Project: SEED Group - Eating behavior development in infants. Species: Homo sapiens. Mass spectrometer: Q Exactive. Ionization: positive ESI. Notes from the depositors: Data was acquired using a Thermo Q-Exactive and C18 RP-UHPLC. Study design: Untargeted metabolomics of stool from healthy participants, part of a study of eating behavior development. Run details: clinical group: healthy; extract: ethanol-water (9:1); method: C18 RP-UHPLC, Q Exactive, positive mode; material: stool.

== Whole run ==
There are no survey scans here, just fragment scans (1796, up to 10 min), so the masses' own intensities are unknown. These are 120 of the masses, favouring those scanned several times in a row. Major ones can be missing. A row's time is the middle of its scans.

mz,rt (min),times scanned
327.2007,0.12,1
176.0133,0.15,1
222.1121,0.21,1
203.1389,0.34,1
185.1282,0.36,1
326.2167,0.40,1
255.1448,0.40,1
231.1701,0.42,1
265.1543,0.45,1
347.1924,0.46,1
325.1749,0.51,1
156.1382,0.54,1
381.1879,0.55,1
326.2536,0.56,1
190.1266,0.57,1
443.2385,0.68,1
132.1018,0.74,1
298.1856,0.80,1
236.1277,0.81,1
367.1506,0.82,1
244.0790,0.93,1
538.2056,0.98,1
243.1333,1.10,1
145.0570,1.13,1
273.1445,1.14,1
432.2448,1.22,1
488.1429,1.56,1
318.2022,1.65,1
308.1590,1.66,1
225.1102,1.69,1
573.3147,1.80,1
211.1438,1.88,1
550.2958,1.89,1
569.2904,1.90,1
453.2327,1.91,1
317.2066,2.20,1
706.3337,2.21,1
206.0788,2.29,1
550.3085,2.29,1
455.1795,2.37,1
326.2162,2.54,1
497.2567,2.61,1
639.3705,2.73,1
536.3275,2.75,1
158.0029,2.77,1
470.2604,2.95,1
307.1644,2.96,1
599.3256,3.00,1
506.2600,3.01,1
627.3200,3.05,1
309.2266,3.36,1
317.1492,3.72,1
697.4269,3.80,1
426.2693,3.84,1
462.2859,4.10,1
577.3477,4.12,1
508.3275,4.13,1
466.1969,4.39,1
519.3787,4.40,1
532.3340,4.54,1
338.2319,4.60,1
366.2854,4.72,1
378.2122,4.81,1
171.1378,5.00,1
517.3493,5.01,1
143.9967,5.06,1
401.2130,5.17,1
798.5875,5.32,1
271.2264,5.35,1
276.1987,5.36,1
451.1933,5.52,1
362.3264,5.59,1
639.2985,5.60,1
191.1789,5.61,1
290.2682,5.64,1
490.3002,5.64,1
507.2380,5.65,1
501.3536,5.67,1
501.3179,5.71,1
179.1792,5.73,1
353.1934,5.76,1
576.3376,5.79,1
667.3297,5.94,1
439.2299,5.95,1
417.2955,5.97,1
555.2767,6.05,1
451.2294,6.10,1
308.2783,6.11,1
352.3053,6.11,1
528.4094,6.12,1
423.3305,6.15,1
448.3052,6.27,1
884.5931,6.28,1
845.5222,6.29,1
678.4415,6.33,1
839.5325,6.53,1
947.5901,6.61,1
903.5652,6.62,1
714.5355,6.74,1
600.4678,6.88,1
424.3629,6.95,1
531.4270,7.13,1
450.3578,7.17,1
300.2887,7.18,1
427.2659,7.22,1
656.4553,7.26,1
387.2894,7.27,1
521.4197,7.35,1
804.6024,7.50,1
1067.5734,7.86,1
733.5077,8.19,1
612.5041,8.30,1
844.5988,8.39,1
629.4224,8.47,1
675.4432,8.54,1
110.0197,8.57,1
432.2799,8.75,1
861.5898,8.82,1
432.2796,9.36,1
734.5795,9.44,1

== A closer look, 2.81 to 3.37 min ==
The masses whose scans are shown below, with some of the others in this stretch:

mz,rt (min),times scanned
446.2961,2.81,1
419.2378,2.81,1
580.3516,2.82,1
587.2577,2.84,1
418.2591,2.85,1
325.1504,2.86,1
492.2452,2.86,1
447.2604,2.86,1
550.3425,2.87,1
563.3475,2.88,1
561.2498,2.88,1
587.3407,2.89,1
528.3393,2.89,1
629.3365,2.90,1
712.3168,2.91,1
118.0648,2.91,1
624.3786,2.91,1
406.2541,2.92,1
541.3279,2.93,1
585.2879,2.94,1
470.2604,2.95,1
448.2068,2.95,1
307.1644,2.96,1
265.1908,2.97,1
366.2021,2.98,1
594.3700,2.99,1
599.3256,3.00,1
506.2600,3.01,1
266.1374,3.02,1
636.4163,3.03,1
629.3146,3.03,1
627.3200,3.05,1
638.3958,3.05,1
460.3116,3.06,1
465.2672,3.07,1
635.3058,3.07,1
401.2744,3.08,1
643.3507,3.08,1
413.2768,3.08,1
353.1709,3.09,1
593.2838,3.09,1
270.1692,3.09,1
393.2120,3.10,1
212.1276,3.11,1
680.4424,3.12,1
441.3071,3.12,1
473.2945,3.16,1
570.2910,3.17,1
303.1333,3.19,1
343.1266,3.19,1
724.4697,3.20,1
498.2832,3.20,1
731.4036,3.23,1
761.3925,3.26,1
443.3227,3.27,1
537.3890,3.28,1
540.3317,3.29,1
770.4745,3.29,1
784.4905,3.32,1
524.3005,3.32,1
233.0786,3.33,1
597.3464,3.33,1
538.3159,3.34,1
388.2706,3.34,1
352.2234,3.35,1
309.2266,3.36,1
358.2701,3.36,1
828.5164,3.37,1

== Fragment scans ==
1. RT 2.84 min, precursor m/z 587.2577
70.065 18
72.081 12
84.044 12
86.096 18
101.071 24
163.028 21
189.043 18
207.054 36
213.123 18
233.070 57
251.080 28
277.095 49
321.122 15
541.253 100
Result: Losses from the precursor: CH2O2 to 541.253. Small ions: 101.071 C4H9N2O+, 86.096 C5H12N+, 84.044 C4H6NO+, 72.081 C4H10N+, 70.065 C4H8N+. Possible markers: 86.096 (leucine or isoleucine immonium), 70.065 (proline immonium).

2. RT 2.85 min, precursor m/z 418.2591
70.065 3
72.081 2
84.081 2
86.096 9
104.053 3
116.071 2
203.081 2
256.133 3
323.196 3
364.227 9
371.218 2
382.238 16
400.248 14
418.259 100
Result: Losses from the precursor: H2O to 400.248, 2 H2O to 382.238, 3 H2O to 364.227. Peaks explained: 400.248 C24H34NO4+, 382.238 C24H32NO3+, 86.096 C5H12N+. Ion C24H36NO5+, likely [M+H]+ of C24H35NO5; structure open.
Ranked candidates for C24H35NO5 [M+H]+:
  Aspochalasin T, CC1=CC2C=C(C)C(C)C3C(CC(C)C)NC(=O)C23C(=O)CC(O)C(=O)C(O)CC1 0.14
  CC1=C(C)C2C(CC(C)C)NC(=O)C23C(=O)CC2C4OC(C)(CCC4O)C2C3C1O 0.10
  other 0.76

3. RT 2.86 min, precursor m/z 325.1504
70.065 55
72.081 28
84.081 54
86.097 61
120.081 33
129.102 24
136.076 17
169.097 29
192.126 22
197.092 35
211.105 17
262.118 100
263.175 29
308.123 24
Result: Assigned ions: 262.118 C13H16N3O3+, 86.097 C5H12N+, 84.081 C5H10N+, 70.065 C4H8N+. Ion formula probably C14H21N4O5+.

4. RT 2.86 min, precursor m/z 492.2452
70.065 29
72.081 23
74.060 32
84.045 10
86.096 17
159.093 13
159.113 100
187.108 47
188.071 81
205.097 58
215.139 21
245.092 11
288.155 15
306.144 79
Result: Assigned product ions: 188.071 C11H10NO2+, 159.113 C7H15N2O2+. Ion C23H34N5O7+, likely [M+H]+ of C23H33N5O7; structure open.
Ranked candidates for C23H33N5O7 [M+H]+:
  CC(C)C(NC(=O)C(N)CO)C(=O)NC(C(=O)NC(Cc1c[nH]c2ccccc12)C(=O)O)C(C)O (in silico) 0.21
  other 0.79

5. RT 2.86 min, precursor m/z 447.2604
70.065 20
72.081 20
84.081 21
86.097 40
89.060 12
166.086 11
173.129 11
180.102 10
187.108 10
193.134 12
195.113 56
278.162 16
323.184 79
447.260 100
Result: Ion formula probably C23H35N4O5+. This spectrum alone may not be enough to confirm it.

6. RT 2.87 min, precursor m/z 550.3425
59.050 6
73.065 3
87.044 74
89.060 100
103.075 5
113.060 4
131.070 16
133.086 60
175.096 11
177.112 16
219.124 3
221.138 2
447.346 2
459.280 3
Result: Peaks explained: 177.112 C8H17O4+, 89.060 C4H9O2+, 87.044 C4H7O2+. Ion C23H52NO13+, likely [M+NH4]+ of C23H48O13; structure open.

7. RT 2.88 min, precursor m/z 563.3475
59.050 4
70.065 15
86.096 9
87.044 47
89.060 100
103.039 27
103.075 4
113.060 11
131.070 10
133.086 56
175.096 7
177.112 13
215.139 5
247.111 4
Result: Small ions: 113.060 C6H9O2+, 103.039 C4H7O3+, 89.060 C4H9O2+, 87.044 C4H7O2+, 70.065 C4H8N+. Possible markers: 89.060 (polyethylene glycol unit).

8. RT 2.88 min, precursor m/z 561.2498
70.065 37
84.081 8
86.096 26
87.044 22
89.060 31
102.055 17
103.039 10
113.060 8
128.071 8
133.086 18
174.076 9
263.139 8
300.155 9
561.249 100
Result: Small ions: 102.055 C4H8NO2+, 89.060 C4H9O2+, 87.044 C4H7O2+, 86.096 C5H12N+, 70.065 C4H8N+. Possible markers: 89.060 (polyethylene glycol unit), 86.096 (leucine or isoleucine immonium), 70.065 (proline immonium). Candidate ion formulas, none certain: C21H41N2O15+ 0.33.

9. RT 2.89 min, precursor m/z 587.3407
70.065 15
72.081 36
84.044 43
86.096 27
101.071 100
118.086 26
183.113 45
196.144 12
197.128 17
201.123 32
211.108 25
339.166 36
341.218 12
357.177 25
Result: Assigned product ions: 183.113 C9H15N2O2+, 101.071 C4H9N2O+, 84.044 C4H6NO+. Ion C26H47N6O9+, likely [M+H]+ of C26H46N6O9; structure open.

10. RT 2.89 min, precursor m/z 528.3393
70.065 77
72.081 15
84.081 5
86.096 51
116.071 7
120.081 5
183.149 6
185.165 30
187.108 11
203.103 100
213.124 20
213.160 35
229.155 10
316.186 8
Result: Peaks explained: 203.103 C8H15N2O4+, 86.096 C5H12N+, 70.065 C4H8N+. Ion formula probably C25H46N5O7+. Class: Polypeptides.
Ranked candidates for C25H45N5O7 [M+H]+:
  CC(C)CC(NC(=O)C(N)C(C)C)C(=O)NC(CC(C)C)C(=O)N1CCCC1C(=O)NC(CO)C(=O)O 0.11
  other 0.89

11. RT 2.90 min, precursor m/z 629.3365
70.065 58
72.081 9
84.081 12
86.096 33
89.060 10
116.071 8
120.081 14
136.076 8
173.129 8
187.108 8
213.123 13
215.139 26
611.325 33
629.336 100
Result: Losses from the precursor: H2O to 611.325. Small ions: 120.081 C8H10N+, 89.060 C4H9O2+, 86.096 C5H12N+, 84.081 C5H10N+, 70.065 C4H8N+. Possible markers: 120.081 (phenylalanine immonium), 89.060 (polyethylene glycol unit), 86.096 (leucine or isoleucine immonium).

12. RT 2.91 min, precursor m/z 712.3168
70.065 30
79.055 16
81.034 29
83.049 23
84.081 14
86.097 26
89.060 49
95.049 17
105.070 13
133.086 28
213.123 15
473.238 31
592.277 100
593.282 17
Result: Ion C30H51N5NaO11S+, likely [M+Na]+ of C30H51N5O11S; structure open. This ion alone may not settle the call.

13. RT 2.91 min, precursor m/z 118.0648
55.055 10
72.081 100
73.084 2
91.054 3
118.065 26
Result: Ion formula C8H8N+; adduct and structure open. Some main peaks are unassigned, so the spectrum may be mixed.

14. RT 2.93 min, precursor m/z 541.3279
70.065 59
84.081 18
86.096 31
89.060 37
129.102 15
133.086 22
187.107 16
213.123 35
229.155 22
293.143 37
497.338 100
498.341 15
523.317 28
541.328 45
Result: Losses from the precursor: H2O to 523.317, CO2 to 497.338. Small ions: 129.102 C6H13N2O+, 89.060 C4H9O2+, 86.096 C5H12N+, 84.081 C5H10N+, 70.065 C4H8N+. Possible markers: 89.060 (polyethylene glycol unit), 86.096 (leucine or isoleucine immonium), 84.081 (lysine or pipecolate immonium).

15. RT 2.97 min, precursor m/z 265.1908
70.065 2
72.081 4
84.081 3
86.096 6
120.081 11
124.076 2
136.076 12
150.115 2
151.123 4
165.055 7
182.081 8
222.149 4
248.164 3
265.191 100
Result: Losses from the precursor: NH3 to 248.164. Ion formula probably C15H25N2O2+. A better scan would help confirm this.

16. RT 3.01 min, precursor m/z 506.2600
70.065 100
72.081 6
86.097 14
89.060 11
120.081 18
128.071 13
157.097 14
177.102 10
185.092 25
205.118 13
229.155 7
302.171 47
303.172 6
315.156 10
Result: Small ions: 157.097 C7H13N2O2+, 128.071 C6H10NO2+, 120.081 C8H10N+, 86.097 C5H12N+, 70.065 C4H8N+. Possible markers: 120.081 (phenylalanine immonium), 70.065 (proline immonium). Candidate ion formulas, none certain: C24H36N5O7+ 0.12.

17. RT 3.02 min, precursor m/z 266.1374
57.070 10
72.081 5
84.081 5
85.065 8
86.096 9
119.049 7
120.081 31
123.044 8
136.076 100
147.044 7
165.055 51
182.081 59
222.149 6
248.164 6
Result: Assigned product ions: 182.081 C9H12NO3+, 136.076 C8H10NO+. Ion formula C14H20NO4+; adduct and structure open. Class: Carboxylic acids and derivatives.

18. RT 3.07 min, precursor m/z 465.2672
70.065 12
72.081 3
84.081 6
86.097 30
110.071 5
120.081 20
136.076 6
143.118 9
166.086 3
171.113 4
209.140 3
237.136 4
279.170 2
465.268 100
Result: Peaks explained: 120.081 C8H10N+, 86.097 C5H12N+. Ion C23H37N4O6+, likely [M+H]+ of C23H36N4O6; structure open. Class: Polypeptides.

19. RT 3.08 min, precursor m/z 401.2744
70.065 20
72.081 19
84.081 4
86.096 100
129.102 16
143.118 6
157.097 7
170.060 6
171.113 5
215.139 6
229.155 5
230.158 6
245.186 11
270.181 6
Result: Ion C19H37N4O5+, likely [M+H]+ of C19H36N4O5; structure open. Class: Polypeptides.

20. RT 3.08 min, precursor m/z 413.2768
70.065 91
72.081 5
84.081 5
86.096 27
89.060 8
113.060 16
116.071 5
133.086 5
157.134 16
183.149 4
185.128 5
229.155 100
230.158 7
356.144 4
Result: Assigned ions: 229.155 C11H21N2O3+, 70.065 C4H8N+. Ion C20H37N4O5+, likely [M+H]+ of C20H36N4O5; structure open. Class: Polypeptides.

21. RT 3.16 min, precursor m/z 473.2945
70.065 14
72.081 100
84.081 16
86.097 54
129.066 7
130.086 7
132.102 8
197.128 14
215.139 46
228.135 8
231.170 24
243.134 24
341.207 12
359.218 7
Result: Ion C22H41N4O7+, likely [M+H]+ of C22H40N4O7; structure open.

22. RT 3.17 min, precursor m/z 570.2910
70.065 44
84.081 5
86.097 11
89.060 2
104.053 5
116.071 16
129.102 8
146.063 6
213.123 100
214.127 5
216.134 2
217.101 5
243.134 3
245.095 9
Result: Small ions: 129.102 C6H13N2O+, 116.071 C5H10NO2+, 86.097 C5H12N+, 84.081 C5H10N+, 70.065 C4H8N+. Possible markers: 70.065 (proline immonium).

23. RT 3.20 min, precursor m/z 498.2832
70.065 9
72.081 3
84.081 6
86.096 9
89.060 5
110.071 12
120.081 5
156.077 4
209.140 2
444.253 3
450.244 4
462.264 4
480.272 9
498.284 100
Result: Losses from the precursor: H2O to 480.272, 2 H2O to 462.264, 3 H2O to 444.253. Small ions: 110.071 C5H8N3+, 89.060 C4H9O2+, 86.096 C5H12N+, 84.081 C5H10N+, 70.065 C4H8N+. Possible markers: 110.071 (histidine immonium), 89.060 (polyethylene glycol unit), 86.096 (leucine or isoleucine immonium).

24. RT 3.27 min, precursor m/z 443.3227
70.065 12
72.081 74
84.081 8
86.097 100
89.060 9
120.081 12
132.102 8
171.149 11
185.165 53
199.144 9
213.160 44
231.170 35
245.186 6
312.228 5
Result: Peaks explained: 213.160 C11H21N2O2+, 185.165 C10H21N2O+, 86.097 C5H12N+, 72.081 C4H10N+. Ion C22H43N4O5+, likely [M+H]+ of C22H42N4O5; structure open. Class: Polypeptides.

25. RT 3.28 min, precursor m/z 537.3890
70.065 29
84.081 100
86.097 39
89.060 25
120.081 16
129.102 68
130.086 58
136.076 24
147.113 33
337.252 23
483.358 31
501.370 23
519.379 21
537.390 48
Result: Fragments: 129.102 C6H13N2O+, 84.081 C5H10N+. Ion C30H53N2O6+, likely [M+H]+ of C30H52N2O6; structure open.
Ranked candidates for C30H52N2O6 [M+H]+:
  Lys-CA, CC(CCC(=O)NC(CCCCN)C(=O)O)C1CCC2C3C(O)CC4CC(O)CCC4(C)C3CC(O)C12C 0.10
  Lys-bMCA, CC(CCC(=O)NC(CCCCN)C(=O)O)C1CCC2C3C(O)C(O)C4CC(O)CCC4(C)C3CCC12C (in silico) 0.06
  other 0.84

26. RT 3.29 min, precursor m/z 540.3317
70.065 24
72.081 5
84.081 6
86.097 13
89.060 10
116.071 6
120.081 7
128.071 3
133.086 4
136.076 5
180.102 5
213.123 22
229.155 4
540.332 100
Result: Small ions: 120.081 C8H10N+, 89.060 C4H9O2+, 86.097 C5H12N+, 84.081 C5H10N+, 70.065 C4H8N+. Possible markers: 120.081 (phenylalanine immonium), 89.060 (polyethylene glycol unit), 86.097 (leucine or isoleucine immonium).

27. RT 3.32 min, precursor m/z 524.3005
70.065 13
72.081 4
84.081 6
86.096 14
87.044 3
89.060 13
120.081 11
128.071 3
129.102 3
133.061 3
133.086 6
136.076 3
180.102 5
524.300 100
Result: Small ions: 120.081 C8H10N+, 89.060 C4H9O2+, 86.096 C5H12N+, 84.081 C5H10N+, 70.065 C4H8N+. Possible markers: 120.081 (phenylalanine immonium), 89.060 (polyethylene glycol unit), 86.096 (leucine or isoleucine immonium).

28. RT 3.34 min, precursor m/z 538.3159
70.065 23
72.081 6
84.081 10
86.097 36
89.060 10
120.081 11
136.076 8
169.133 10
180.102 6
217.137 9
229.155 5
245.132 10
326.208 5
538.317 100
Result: Small ions: 120.081 C8H10N+, 89.060 C4H9O2+, 86.097 C5H12N+, 84.081 C5H10N+, 70.065 C4H8N+. Possible markers: 120.081 (phenylalanine immonium), 89.060 (polyethylene glycol unit), 86.097 (leucine or isoleucine immonium).

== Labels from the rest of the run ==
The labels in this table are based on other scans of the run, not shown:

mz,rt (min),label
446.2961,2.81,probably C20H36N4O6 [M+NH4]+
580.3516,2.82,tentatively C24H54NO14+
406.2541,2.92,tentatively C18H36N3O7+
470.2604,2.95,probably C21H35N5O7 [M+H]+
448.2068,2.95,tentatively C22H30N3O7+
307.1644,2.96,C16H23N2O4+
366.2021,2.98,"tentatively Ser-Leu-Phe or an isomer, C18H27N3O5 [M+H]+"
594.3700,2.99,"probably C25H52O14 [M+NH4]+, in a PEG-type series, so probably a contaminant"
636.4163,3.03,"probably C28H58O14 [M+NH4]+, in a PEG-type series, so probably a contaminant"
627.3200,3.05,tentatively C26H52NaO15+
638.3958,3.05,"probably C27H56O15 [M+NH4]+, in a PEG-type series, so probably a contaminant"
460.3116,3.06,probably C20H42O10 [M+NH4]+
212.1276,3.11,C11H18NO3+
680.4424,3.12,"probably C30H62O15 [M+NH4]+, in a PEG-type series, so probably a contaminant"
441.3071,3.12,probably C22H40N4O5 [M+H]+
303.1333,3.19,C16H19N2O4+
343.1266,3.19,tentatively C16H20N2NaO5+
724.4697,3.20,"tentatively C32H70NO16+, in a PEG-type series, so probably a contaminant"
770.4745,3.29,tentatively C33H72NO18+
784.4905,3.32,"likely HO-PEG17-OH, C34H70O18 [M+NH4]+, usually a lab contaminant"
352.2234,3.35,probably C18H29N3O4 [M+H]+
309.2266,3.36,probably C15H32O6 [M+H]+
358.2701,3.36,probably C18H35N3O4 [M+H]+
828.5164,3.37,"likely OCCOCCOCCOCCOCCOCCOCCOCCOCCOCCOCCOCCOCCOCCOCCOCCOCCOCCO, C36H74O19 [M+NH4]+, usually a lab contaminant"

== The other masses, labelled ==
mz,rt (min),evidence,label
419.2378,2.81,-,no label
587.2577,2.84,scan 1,no label
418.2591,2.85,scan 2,probably C24H35NO5 [M+H]+
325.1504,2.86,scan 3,tentatively C14H21N4O5+
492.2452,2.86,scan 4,probably C23H33N5O7 [M+H]+
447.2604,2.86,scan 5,tentatively C23H35N4O5+
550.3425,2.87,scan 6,"probably C23H48O13 [M+NH4]+, in a PEG-type series, so probably a contaminant"
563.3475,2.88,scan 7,no label
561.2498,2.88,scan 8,no label
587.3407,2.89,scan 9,probably C26H46N6O9 [M+H]+
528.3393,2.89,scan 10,tentatively C25H46N5O7+
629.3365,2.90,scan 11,no label
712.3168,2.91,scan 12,probably C30H51N5O11S [M+Na]+
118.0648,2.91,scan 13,probably C8H8N+ (the spectrum may be mixed)
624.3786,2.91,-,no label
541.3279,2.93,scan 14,no label
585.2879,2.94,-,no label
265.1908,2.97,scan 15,tentatively C15H25N2O2+
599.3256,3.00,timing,"probably [M+Na]+ of the molecule that gives 594.3700 (C25H52O14), in a PEG-type series, so probably a contaminant"
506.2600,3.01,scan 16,no label
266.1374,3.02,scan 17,C14H20NO4+
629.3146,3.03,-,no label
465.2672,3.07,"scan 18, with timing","probably C23H36N4O6 [M+H]+, though it may just be [M+Na]+ of the molecule that gives 460.3116 (C20H42O10)"
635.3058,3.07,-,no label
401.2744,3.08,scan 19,probably C19H36N4O5 [M+H]+
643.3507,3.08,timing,"probably [M+Na]+ of the molecule that gives 638.3958 (C27H56O15), in a PEG-type series, so probably a contaminant"
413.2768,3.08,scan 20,probably C20H36N4O5 [M+H]+
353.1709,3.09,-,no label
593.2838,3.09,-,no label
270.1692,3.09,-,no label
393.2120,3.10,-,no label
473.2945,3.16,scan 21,probably C22H40N4O7 [M+H]+
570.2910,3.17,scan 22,no label
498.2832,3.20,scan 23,no label
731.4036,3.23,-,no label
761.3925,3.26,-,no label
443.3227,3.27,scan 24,probably C22H42N4O5 [M+H]+
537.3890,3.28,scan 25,probably C30H52N2O6 [M+H]+
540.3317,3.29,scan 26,no label
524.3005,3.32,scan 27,no label
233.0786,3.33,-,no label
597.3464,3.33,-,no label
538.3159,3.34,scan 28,no label
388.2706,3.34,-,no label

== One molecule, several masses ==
- At 2.99 min, 2 masses probably come from one molecule, C25H52O14, in a PEG-type series, so probably a contaminant: 594.3700 [M+NH4]+ and 599.3256 [M+Na]+.
- At 3.05 min, 2 masses probably come from one molecule, C27H56O15, in a PEG-type series, so probably a contaminant: 638.3958 [M+NH4]+ and 643.3507 [M+Na]+.